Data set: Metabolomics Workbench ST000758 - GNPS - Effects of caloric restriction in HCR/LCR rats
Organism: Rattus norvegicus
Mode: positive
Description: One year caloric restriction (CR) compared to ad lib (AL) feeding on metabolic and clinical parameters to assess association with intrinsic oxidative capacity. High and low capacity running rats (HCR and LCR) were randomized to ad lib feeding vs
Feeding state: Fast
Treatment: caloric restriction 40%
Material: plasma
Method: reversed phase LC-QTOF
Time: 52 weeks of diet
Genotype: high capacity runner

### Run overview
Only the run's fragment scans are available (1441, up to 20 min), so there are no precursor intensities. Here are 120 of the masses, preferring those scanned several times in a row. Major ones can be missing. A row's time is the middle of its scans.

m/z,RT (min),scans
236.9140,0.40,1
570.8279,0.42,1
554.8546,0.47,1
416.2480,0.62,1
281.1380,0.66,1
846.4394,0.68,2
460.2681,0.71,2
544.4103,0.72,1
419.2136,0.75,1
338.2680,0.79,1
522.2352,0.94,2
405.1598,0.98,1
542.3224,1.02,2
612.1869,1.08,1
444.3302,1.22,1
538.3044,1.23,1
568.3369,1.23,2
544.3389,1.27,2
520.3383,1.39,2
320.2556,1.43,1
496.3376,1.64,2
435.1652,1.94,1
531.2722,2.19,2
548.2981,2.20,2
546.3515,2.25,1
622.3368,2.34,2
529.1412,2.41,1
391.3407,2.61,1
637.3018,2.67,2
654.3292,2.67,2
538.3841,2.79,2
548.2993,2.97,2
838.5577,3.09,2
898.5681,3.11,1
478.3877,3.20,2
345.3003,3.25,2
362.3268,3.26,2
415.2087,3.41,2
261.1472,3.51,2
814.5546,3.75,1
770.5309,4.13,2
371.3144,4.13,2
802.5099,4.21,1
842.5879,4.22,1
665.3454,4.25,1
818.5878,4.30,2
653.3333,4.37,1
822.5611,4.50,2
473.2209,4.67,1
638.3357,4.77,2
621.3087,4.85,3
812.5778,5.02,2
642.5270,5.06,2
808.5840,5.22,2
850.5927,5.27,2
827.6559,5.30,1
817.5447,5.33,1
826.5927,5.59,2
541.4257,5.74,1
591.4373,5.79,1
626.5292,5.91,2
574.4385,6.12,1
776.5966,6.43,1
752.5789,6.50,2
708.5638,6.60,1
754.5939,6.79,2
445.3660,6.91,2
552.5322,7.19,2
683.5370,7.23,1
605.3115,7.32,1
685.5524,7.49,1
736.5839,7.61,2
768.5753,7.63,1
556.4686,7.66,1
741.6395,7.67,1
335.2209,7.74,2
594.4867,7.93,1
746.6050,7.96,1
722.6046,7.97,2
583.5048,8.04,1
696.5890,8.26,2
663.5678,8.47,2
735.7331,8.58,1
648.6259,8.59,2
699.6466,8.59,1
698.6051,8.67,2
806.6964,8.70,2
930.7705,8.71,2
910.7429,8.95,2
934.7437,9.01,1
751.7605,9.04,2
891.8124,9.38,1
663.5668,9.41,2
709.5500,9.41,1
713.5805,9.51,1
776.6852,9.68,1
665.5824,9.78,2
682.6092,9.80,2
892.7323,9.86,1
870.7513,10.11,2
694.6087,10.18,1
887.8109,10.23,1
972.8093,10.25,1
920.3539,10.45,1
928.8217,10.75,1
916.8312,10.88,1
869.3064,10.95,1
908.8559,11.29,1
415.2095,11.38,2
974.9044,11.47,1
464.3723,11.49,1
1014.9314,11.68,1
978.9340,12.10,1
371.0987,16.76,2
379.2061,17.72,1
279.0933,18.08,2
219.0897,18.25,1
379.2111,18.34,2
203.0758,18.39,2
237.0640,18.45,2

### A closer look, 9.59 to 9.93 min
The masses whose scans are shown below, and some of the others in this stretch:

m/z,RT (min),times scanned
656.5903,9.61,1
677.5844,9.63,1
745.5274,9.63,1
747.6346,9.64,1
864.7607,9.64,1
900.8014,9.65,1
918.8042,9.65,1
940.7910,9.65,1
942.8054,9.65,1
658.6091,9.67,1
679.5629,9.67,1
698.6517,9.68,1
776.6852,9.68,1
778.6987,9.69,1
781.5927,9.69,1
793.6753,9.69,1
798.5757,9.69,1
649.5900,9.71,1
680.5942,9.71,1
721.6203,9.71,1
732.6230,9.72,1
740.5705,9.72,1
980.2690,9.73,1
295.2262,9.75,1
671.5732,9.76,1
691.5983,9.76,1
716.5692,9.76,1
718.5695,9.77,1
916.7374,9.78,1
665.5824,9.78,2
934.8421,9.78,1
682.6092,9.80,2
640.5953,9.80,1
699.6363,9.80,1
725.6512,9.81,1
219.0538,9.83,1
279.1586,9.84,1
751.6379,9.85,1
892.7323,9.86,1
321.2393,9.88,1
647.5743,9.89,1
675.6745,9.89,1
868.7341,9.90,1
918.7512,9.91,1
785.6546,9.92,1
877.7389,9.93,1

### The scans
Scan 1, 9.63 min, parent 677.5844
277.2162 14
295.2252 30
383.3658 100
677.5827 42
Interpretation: Ion C46H77O3+, likely [M+H]+ of C46H76O3; structure open. Class: Steroids and steroid derivatives.
Structure candidates for C46H76O3 [M+H]+, most likely first: 7% CCCCCc1oc(CCCCCCC(=O)OC2CCC3(C)C(=CCC4C3CCC3(C)C(C(C)CCCCC(C)C)CCC43)C2)c(C)c1C (in silico); 3% CCCCCC(=O)C=CC=CCCCCCCCC(=O)OC1CCC2(C)C(=CCC3C2CCC2(C)C(C(C)CCCCC(C)C)CCC32)C1 (in silico); 90% not listed
Peaks: 277.2162 C18H29O2+; 295.2252 C18H31O3+; 383.3658 C28H47+; 677.5827 C46H77O3+ (precursor)

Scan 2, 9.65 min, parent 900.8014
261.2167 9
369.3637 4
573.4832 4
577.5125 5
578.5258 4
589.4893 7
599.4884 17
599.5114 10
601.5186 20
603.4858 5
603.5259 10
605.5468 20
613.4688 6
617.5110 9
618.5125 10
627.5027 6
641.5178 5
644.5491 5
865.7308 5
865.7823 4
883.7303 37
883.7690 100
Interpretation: Lipid: TG 54:4 (C57H102O6, [M+NH4]+).
Peaks: 601.5186 C39H69O4+; 605.5468 C39H73O4+; 617.5110 C39H69O5+; 618.5125 C38H68NO5+; 883.7690 C57H103O6+ (loss of NH3)

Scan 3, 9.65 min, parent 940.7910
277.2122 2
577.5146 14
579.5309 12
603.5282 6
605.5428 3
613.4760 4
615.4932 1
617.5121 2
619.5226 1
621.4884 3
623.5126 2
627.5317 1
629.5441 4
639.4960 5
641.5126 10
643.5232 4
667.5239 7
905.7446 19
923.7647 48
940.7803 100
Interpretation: The ion is C57H107NNaO7+. This ion alone may not settle the call.
Peaks: 577.5146 C35H70NaO4+; 603.5282 C37H72NaO4+; 613.4760 C37H66NaO5+; 629.5441 C39H74NaO4+; 639.4960 C39H68NaO5+; 641.5126 C39H70NaO5+; 643.5232 C39H72NaO5+; 667.5239 C41H72NaO5+; 923.7647 C57H104NaO7+ (loss of NH3)

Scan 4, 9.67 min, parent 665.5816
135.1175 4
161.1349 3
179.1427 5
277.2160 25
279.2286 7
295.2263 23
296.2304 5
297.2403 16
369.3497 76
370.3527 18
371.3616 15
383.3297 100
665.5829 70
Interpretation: Likely the lipid CE 18:2;O (C45H76O3, [M+H]+).
Peaks: 179.1427 C12H19O+; 277.2160 C18H29O2+; 295.2263 C18H31O3+; 297.2403 C18H33O3+; 369.3497 C27H45+; 383.3297 C27H43O+; 665.5829 C45H77O3+ (precursor)

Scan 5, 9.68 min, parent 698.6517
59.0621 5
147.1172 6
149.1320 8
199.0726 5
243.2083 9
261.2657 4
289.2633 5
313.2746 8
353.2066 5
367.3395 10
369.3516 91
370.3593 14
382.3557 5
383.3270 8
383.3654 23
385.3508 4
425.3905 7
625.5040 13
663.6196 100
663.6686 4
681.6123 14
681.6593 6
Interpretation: Mass differences fit H2O + NH3 to 663.6196. Fragments with one fitting formula: 147.1172 C11H15+.

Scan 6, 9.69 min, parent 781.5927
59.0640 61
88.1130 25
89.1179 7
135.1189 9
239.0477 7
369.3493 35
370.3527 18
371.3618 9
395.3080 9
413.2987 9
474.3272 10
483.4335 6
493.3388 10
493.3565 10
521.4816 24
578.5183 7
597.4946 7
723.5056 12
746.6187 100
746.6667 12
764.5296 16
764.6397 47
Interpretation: Fragments with one fitting formula: 88.1130 C5H14N+.

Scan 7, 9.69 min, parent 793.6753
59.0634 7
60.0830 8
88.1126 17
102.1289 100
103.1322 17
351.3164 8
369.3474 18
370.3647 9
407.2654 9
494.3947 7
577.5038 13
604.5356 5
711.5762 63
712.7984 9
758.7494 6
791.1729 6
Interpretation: Fragments with one fitting formula: 102.1289 C6H16N+, 88.1126 C5H14N+.

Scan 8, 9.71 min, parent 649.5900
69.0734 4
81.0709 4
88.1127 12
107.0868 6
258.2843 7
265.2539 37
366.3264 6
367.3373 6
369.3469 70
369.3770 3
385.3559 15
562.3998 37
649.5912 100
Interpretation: Tentative composition C45H77O2+.

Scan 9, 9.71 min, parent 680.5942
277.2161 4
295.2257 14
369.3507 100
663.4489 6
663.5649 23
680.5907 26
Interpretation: Ion C45H78NO3+, likely [M+NH4]+ of C45H74O3; structure open. Class: Steroids and steroid derivatives.
Structure candidates for C45H74O3 [M+NH4]+, most likely first: 14% CCCCCc1oc(CCCCCCC(=O)OC2CCC3(C)C(=CCC4C3CCC3(C)C(C(C)CCCC(C)C)CCC43)C2)c(C)c1C; 10% CCCc1oc(CCCCCCCCC(=O)OC2CCC3(C)C(=CCC4C3CCC3(C)C(C(C)CCCC(C)C)CCC43)C2)c(C)c1C; 76% not listed
Peaks: 295.2257 C18H31O3+; 369.3507 C27H45+

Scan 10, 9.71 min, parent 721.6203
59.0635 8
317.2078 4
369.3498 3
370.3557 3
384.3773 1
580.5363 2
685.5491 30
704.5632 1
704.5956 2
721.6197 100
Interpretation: The ion is C47H81N2O3+. This ion alone may not settle the call.

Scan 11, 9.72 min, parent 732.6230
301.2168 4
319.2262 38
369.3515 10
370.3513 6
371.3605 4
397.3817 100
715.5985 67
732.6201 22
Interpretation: Mass differences fit NH3 to 715.5985. Ranked ion formulas (unconfirmed): C44H82N3O5+ 0.42.

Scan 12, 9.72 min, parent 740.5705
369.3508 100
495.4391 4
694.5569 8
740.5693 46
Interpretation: Ranked ion formulas (unconfirmed): C42H78NO9+ 0.08.

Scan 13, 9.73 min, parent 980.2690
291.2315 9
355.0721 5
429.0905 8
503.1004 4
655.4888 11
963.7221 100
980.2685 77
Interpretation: Likely siloxane background ion. A better scan would help confirm this.

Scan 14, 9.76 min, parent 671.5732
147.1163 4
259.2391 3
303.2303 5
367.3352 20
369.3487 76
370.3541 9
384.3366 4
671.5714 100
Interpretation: Tentative composition C47H75O2+.

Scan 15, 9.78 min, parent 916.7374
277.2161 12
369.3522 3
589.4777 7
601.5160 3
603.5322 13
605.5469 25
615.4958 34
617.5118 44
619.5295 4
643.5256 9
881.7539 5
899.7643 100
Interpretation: The ion is C59H98NO6+. Class: Glycerolipids.
Peaks: 277.2161 C18H29O2+; 603.5322 C39H71O4+; 605.5469 C39H73O4+; 615.4958 C39H67O5+; 617.5118 C39H69O5+; 643.5256 C41H71O5+

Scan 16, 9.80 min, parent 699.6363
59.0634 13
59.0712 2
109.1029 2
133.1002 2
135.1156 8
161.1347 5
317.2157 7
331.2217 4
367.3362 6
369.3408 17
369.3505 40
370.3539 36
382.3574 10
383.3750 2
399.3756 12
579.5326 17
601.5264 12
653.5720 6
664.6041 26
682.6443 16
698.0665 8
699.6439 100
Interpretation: Mass differences fit H2O + NH3 to 664.6041. Ranked ion formulas (unconfirmed): C45H83N2O3+ 0.65. Top candidate: [M+H]+ of C45H82N2O3. Under C45H83N2O3+: peaks explained: 664.6041 C45H78NO2+, 601.5264 C38H69N2O3+, 399.3756 C27H47N2+, 367.3362 C27H43+, 133.1002 C10H13+.

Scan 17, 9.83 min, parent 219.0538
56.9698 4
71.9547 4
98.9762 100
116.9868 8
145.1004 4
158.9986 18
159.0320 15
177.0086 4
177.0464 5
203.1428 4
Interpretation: Likely metal adduct ion.

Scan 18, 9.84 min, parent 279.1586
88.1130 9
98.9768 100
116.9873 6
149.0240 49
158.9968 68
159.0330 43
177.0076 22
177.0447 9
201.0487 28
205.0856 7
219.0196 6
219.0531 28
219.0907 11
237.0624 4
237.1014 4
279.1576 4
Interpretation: Probably not a sample metabolite as such: calcium adduct ion, CaC10H27N2O4+.

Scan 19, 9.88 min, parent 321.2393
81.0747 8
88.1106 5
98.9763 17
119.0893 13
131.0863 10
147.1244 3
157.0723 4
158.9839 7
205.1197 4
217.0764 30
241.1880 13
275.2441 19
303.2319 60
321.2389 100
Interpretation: Mass differences fit H2O to 303.2319. Fragments with one fitting formula: 147.1244 C5H15N4O+, 131.0863 C10H11+.

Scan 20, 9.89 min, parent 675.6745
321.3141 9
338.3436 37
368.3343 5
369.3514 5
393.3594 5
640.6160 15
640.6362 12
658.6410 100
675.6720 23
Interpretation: Ranked ion formulas (unconfirmed): C44H87N2O2+ 0.30.

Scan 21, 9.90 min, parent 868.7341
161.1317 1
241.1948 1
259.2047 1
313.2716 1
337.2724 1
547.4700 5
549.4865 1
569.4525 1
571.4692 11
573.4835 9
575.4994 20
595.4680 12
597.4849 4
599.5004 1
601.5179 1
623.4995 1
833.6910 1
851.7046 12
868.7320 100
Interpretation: The ion is C55H98NO6+. Class: Glycerolipids.
Peaks: 241.1948 C18H25+; 259.2047 C18H27O+; 313.2716 C19H37O3+; 337.2724 C21H37O3+; 547.4700 C35H63O4+; 549.4865 C35H65O4+; 571.4692 C37H63O4+; 575.4994 C37H67O4+; 595.4680 C39H63O4+; 597.4849 C39H65O4+; 599.5004 C39H67O4+; 601.5179 C39H69O4+; 623.4995 C41H67O4+; 868.7320 C55H98NO6+ (precursor)

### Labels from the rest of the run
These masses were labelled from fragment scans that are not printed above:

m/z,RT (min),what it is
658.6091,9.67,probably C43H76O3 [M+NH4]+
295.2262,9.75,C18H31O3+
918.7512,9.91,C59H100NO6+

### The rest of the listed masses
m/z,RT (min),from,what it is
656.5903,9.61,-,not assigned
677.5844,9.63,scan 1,probably C46H76O3 [M+H]+
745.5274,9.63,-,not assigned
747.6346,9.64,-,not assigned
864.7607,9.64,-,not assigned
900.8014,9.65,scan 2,"TG 54:4, C57H102O6 [M+NH4]+"
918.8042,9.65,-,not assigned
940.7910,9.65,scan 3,probably C57H107NNaO7+
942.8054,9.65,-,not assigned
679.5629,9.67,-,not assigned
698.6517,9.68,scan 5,not assigned
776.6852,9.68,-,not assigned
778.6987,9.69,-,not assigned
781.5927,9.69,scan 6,not assigned
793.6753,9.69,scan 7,not assigned
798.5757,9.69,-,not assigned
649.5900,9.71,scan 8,tentatively C45H77O2+
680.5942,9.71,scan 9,probably C45H74O3 [M+NH4]+
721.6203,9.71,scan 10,probably C47H81N2O3+
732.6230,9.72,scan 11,not assigned
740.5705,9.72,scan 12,not assigned
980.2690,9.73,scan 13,probably a siloxane background ion
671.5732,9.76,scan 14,tentatively C47H75O2+
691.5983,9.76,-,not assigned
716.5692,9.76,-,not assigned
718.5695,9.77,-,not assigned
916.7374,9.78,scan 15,C59H98NO6+
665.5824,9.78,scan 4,"likely CE 18:2;O, C45H76O3 [M+H]+"
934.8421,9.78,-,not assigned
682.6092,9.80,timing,probably [M+NH4]+ of the molecule that gives 665.5824 (likely CE 18:2;O)
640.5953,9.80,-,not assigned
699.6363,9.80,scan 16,not assigned
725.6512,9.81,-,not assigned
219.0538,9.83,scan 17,probably a metal adduct ion
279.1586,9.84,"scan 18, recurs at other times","probably a calcium adduct ion (perhaps background, or a peak's tail)"
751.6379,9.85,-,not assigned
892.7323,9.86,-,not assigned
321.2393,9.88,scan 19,not assigned
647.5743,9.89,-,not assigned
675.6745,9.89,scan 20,not assigned
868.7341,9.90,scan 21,C55H98NO6+
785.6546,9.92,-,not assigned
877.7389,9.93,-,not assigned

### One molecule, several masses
- At 9.78 min, 2 masses probably come from one molecule, likely CE 18:2;O (C45H76O3): 665.5824 [M+H]+ and 682.6092 [M+NH4]+.